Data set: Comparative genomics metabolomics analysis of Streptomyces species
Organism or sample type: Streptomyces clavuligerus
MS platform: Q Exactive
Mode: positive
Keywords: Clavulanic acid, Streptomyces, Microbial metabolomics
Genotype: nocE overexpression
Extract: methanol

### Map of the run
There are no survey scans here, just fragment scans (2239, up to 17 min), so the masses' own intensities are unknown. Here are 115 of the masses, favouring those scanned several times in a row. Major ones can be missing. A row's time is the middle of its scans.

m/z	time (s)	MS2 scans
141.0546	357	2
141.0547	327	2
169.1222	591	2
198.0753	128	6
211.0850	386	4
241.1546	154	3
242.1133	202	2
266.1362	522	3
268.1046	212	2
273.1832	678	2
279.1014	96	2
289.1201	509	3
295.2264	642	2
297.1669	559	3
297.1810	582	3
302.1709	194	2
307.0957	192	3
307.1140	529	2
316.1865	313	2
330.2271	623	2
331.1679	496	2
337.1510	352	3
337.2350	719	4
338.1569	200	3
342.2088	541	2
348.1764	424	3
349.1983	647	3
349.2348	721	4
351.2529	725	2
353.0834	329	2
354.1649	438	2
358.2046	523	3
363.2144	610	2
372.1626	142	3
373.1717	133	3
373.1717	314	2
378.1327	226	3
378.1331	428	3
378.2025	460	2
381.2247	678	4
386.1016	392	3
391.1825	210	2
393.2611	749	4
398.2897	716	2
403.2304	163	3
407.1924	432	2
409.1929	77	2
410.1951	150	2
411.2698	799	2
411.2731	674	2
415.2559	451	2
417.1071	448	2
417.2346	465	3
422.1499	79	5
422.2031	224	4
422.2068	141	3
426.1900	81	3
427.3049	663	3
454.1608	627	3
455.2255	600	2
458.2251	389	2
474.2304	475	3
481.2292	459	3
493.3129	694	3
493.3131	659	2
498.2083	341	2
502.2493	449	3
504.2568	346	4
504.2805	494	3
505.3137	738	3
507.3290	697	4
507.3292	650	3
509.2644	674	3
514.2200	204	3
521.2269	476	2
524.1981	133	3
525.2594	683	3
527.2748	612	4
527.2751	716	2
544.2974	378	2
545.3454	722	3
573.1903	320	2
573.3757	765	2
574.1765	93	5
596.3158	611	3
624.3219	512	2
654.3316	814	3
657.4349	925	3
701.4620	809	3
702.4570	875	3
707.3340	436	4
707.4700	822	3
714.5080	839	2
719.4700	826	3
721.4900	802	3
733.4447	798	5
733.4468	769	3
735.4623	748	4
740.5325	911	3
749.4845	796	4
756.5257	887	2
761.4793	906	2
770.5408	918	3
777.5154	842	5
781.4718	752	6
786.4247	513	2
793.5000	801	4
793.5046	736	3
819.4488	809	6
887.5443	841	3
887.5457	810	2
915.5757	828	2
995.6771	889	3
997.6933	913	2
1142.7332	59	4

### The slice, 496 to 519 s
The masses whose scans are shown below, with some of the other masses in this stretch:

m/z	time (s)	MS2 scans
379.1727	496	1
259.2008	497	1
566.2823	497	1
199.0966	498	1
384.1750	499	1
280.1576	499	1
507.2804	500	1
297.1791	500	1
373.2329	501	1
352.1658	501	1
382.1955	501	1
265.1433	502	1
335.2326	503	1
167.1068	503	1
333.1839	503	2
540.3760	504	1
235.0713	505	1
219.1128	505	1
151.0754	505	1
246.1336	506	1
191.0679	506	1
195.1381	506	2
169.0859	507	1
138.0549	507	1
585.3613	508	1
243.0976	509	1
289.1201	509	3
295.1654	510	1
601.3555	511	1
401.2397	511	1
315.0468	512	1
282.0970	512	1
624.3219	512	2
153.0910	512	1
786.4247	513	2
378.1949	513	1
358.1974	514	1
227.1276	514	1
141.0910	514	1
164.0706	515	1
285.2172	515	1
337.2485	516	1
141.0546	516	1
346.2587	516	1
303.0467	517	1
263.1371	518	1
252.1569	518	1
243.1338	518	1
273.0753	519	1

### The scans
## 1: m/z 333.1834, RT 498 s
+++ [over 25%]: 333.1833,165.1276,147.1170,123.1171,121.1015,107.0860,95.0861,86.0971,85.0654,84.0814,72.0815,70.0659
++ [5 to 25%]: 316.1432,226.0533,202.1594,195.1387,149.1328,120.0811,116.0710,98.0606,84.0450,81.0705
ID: Best ion formula, uncertain: C15H29N2O4S+. Confidence 0.63.

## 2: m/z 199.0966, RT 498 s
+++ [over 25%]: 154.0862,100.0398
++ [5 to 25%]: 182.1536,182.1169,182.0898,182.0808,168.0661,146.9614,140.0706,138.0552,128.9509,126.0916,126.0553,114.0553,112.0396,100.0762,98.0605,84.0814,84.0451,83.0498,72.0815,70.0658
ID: Small ions: 168.0661 C8H10NO3+, 154.0862 C8H12NO2+, 140.0706 C7H10NO2+, 138.0552 C7H8NO2+, 126.0916 C7H12NO+.

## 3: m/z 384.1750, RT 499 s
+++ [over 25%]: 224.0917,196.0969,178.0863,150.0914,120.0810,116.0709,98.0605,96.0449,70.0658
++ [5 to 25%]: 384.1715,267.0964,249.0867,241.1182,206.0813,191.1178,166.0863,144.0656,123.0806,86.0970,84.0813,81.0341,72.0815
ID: Small ions: 150.0914 C9H12NO+, 120.0810 C8H10N+, 116.0709 C5H10NO2+, 98.0605 C5H8NO+, 96.0449 C5H6NO+.

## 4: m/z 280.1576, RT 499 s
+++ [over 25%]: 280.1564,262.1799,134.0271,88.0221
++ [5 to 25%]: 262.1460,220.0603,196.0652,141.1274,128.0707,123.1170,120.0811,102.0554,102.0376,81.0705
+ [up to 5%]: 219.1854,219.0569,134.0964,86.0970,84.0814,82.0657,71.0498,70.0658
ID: C12H26NO4S+; most likely C12H25NO4S as [M+H]+. No structure assigned. Confidence 0.76.

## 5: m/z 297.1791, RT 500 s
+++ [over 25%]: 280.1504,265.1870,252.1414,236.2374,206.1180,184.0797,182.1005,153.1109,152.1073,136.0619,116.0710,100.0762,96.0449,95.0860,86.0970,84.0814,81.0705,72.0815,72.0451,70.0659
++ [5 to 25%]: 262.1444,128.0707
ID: Small ions: 136.0619 C5H6N5+, 100.0762 C5H10NO+, 96.0449 C5H6NO+, 95.0860 C7H11+, 86.0970 C5H12N+.

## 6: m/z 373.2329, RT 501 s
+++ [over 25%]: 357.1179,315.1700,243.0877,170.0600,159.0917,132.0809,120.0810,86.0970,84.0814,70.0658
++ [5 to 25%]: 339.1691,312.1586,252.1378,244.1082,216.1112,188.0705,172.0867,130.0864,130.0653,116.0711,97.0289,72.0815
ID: Best ion formula, uncertain: C18H33N2O6+. The call may need more than this one scan. Confidence 0.54.

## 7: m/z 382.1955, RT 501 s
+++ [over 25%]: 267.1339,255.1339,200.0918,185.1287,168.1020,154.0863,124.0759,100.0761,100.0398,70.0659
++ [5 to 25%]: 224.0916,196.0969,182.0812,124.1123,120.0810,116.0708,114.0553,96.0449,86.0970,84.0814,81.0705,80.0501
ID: Best ion formula, uncertain: C16H29N3NaO6+. This ion alone may not settle the call. Confidence 0.60.

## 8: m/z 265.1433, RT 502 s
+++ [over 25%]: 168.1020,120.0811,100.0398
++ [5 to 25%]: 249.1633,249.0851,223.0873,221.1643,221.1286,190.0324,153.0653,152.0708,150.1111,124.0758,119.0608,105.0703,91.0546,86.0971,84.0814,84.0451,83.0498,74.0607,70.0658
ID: Small ions: 120.0811 C8H10N+, 119.0608 C7H7N2+, 105.0703 C8H9+, 100.0398 C4H6NO2+, 84.0814 C5H10N+.

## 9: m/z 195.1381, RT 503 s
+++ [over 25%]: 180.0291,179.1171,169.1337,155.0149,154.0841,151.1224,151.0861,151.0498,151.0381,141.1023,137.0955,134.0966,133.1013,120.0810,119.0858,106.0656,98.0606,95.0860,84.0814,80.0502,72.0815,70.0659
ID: Small ions: 141.1023 C7H13N2O+, 134.0966 C9H12N+, 133.1013 C10H13+, 120.0810 C8H10N+, 119.0858 C9H11+.

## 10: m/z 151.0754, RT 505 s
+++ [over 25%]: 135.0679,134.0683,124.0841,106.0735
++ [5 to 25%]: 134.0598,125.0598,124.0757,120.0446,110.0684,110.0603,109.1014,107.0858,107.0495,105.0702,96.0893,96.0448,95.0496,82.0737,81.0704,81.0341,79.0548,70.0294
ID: Mass differences fit CO2 to 107.0858, CH2O2 to 105.0702. Best ion formula, uncertain: C9H11O2+. Much of the strong signal is not assigned to this ion.

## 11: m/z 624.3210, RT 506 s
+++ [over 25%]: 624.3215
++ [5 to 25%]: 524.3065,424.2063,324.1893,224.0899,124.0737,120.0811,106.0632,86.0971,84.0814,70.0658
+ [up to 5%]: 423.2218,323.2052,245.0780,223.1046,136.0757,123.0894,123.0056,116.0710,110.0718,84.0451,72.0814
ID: Fragments: 524.3065 C23H43N5NaO7+, 70.0658 C4H8N+. [M+Na]+ of C27H47N5O10; a weak lead is O=C1CCC(=O)N(O)CCCCCNC(=O)CCC(=O)N(O)CCCCCOC(=O)CCC(=O)N(O)CCCCCN1 or something close to it. Confidence 0.51.
Chance of each structure for C27H47N5O10 [M+Na]+: O=C1CCC(=O)N(O)CCCCCNC(=O)CCC(=O)N(O)CCCCCOC(=O)CCC(=O)N(O)CCCCCN1: 0.41 | something else: 0.59

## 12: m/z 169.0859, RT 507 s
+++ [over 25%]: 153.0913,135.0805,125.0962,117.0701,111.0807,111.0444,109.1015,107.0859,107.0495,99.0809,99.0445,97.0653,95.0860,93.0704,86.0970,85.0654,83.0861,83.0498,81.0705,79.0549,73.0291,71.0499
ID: Mass differences fit CO2 to 125.0962, C2H2O3 to 95.0860, C3H2O3 to 83.0861. Small ions: 135.0805 C9H11O+, 111.0444 C6H7O2+, 107.0859 C8H11+, 97.0653 C6H9O+, 93.0704 C7H9+.

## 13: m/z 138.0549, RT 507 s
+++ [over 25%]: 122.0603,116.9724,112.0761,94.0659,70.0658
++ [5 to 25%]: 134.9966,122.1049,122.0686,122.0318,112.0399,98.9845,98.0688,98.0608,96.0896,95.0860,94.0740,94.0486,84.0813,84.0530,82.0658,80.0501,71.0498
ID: Mass differences fit CO2 to 94.0659. The ion is C7H8NO2+. Much of the strong signal is not assigned to this ion.

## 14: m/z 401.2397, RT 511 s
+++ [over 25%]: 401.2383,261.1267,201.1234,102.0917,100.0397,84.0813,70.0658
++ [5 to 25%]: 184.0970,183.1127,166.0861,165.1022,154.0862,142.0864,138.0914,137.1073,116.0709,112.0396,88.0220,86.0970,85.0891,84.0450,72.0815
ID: Fragments: 201.1234 C9H17N2O3+, 102.0917 C5H12NO+, 84.0813 C5H10N+. [M+H]+ of C18H32N4O6. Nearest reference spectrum Bisucaberin, O=C1CCC(=O)N(O)CCCCCNC(=O)CCC(=O)N(O)CCCCCN1; the fit is partial, so an isomer is as likely.

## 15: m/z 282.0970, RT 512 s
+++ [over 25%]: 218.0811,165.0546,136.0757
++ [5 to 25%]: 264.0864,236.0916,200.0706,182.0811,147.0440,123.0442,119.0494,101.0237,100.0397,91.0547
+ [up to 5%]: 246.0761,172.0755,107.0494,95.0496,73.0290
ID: Mass differences fit CH2O2 to 236.0916, CH2O2 + H2O to 218.0811. Likely O=C(O)CCC(=O)NC(Cc1ccc(O)cc1)C(=O)O (C13H15NO6, [M+H]+). Confidence 0.74. Likely class: Carboxylic acids and derivatives.
Chance of each structure for C13H15NO6 [M+H]+: O=C(O)CCC(=O)NC(Cc1ccc(O)cc1)C(=O)O: 0.74 | something else: 0.26

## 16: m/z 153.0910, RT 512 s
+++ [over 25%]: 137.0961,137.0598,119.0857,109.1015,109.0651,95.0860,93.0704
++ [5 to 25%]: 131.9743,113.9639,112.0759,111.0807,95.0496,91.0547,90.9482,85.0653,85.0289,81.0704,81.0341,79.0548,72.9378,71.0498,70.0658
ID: The ion is C9H13O2+. Confidence 0.98.

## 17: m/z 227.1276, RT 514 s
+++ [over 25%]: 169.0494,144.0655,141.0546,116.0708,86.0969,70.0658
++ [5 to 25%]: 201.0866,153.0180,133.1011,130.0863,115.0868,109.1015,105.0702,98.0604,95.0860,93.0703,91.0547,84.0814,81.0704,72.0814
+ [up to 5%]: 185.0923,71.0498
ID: Small ions: 141.0546 C7H9O3+, 133.1011 C10H13+, 109.1015 C8H13+, 86.0969 C5H12N+, 81.0704 C6H9+.

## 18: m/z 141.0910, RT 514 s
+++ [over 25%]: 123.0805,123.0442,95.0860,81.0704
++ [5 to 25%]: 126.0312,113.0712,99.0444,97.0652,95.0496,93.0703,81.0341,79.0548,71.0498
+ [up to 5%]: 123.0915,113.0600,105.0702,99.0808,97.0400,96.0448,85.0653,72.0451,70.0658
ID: The ion is C8H13O2+. Confidence 1.00.

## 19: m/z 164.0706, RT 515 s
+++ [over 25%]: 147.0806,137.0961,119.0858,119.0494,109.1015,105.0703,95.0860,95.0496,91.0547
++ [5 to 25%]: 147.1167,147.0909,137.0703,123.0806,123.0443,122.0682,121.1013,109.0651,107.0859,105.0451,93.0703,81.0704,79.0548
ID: Mass differences fit CH3NO to 119.0494. Best ion formula, uncertain: C9H10NO2+. Much of the strong signal is not assigned to this ion.

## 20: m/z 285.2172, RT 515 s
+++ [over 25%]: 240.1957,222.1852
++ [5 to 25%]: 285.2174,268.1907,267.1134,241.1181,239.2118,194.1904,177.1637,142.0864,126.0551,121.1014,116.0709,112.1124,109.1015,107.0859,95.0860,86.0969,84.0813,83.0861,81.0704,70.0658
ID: Best ion formula, uncertain: C15H29N2O3+. Confidence 0.63.

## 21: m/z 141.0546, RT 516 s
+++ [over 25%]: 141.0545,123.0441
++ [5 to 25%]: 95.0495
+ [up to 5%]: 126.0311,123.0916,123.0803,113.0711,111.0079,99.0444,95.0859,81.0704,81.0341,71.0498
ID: The ion is C7H9O3+. Possibly formed in the source. Confidence 1.00.

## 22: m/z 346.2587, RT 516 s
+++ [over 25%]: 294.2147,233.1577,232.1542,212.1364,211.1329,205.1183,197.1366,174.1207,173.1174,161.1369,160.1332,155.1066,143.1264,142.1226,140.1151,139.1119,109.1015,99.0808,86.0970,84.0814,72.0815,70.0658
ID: Best ion formula, uncertain: C18H36NO5+. Confidence 0.78.

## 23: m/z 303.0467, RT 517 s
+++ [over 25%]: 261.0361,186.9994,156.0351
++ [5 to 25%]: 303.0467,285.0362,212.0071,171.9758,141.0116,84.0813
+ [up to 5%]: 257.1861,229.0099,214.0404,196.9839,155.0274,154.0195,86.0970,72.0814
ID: Peaks explained: 285.0362 C11H13N2O3S2+, 261.0361 C9H13N2O3S2+, 186.9994 C6H7N2OS2+, 141.0116 C5H5N2OS+. C11H15N2O4S2+; most likely C11H14N2O4S2 as [M+H]+. No structure assigned. Confidence 0.98.

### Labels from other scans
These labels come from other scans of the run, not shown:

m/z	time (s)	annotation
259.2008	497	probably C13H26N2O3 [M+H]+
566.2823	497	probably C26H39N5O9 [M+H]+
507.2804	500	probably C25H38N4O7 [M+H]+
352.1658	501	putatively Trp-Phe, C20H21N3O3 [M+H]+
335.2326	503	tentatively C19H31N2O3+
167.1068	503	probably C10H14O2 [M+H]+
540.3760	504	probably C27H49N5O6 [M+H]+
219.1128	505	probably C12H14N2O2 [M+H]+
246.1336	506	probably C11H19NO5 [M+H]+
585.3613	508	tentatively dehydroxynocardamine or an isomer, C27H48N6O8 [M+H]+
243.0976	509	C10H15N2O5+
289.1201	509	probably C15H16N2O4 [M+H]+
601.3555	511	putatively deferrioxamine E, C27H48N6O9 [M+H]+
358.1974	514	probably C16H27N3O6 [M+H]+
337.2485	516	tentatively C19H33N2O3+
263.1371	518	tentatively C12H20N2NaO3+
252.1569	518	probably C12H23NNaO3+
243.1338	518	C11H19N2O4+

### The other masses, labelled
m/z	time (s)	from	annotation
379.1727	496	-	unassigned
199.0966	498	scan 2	unassigned
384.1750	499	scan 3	unassigned
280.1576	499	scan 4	probably C12H25NO4S [M+H]+
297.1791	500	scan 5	unassigned
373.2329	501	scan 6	tentatively C18H33N2O6+
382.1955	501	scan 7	tentatively C16H29N3NaO6+
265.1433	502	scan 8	unassigned
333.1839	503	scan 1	tentatively C15H29N2O4S+
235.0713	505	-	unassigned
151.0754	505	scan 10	tentatively C9H11O2+ (the spectrum may be mixed)
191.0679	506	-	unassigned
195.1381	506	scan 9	unassigned
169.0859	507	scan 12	unassigned
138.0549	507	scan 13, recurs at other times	probably C7H8NO2+ (the spectrum may be mixed) (perhaps background, or a peak's tail)
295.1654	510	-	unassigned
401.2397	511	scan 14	tentatively Bisucaberin or an isomer, C18H32N4O6 [M+H]+
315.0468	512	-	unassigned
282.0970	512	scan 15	likely O=C(O)CCC(=O)NC(Cc1ccc(O)cc1)C(=O)O, C13H15NO6 [M+H]+
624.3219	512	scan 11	tentatively O=C1CCC(=O)N(O)CCCCCNC(=O)CCC(=O)N(O)CCCCCOC(=O)CCC(=O)N(O)CCCCCN1 or an isomer, C27H47N5O10 [M+Na]+
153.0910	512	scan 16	C9H13O2+
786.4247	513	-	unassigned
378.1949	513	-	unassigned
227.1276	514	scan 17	unassigned
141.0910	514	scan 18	C8H13O2+
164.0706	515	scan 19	tentatively C9H10NO2+ (the spectrum may be mixed)
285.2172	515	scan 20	tentatively C15H29N2O3+
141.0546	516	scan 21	C7H9O3+
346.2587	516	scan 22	tentatively C18H36NO5+
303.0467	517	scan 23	probably C11H14N2O4S2 [M+H]+
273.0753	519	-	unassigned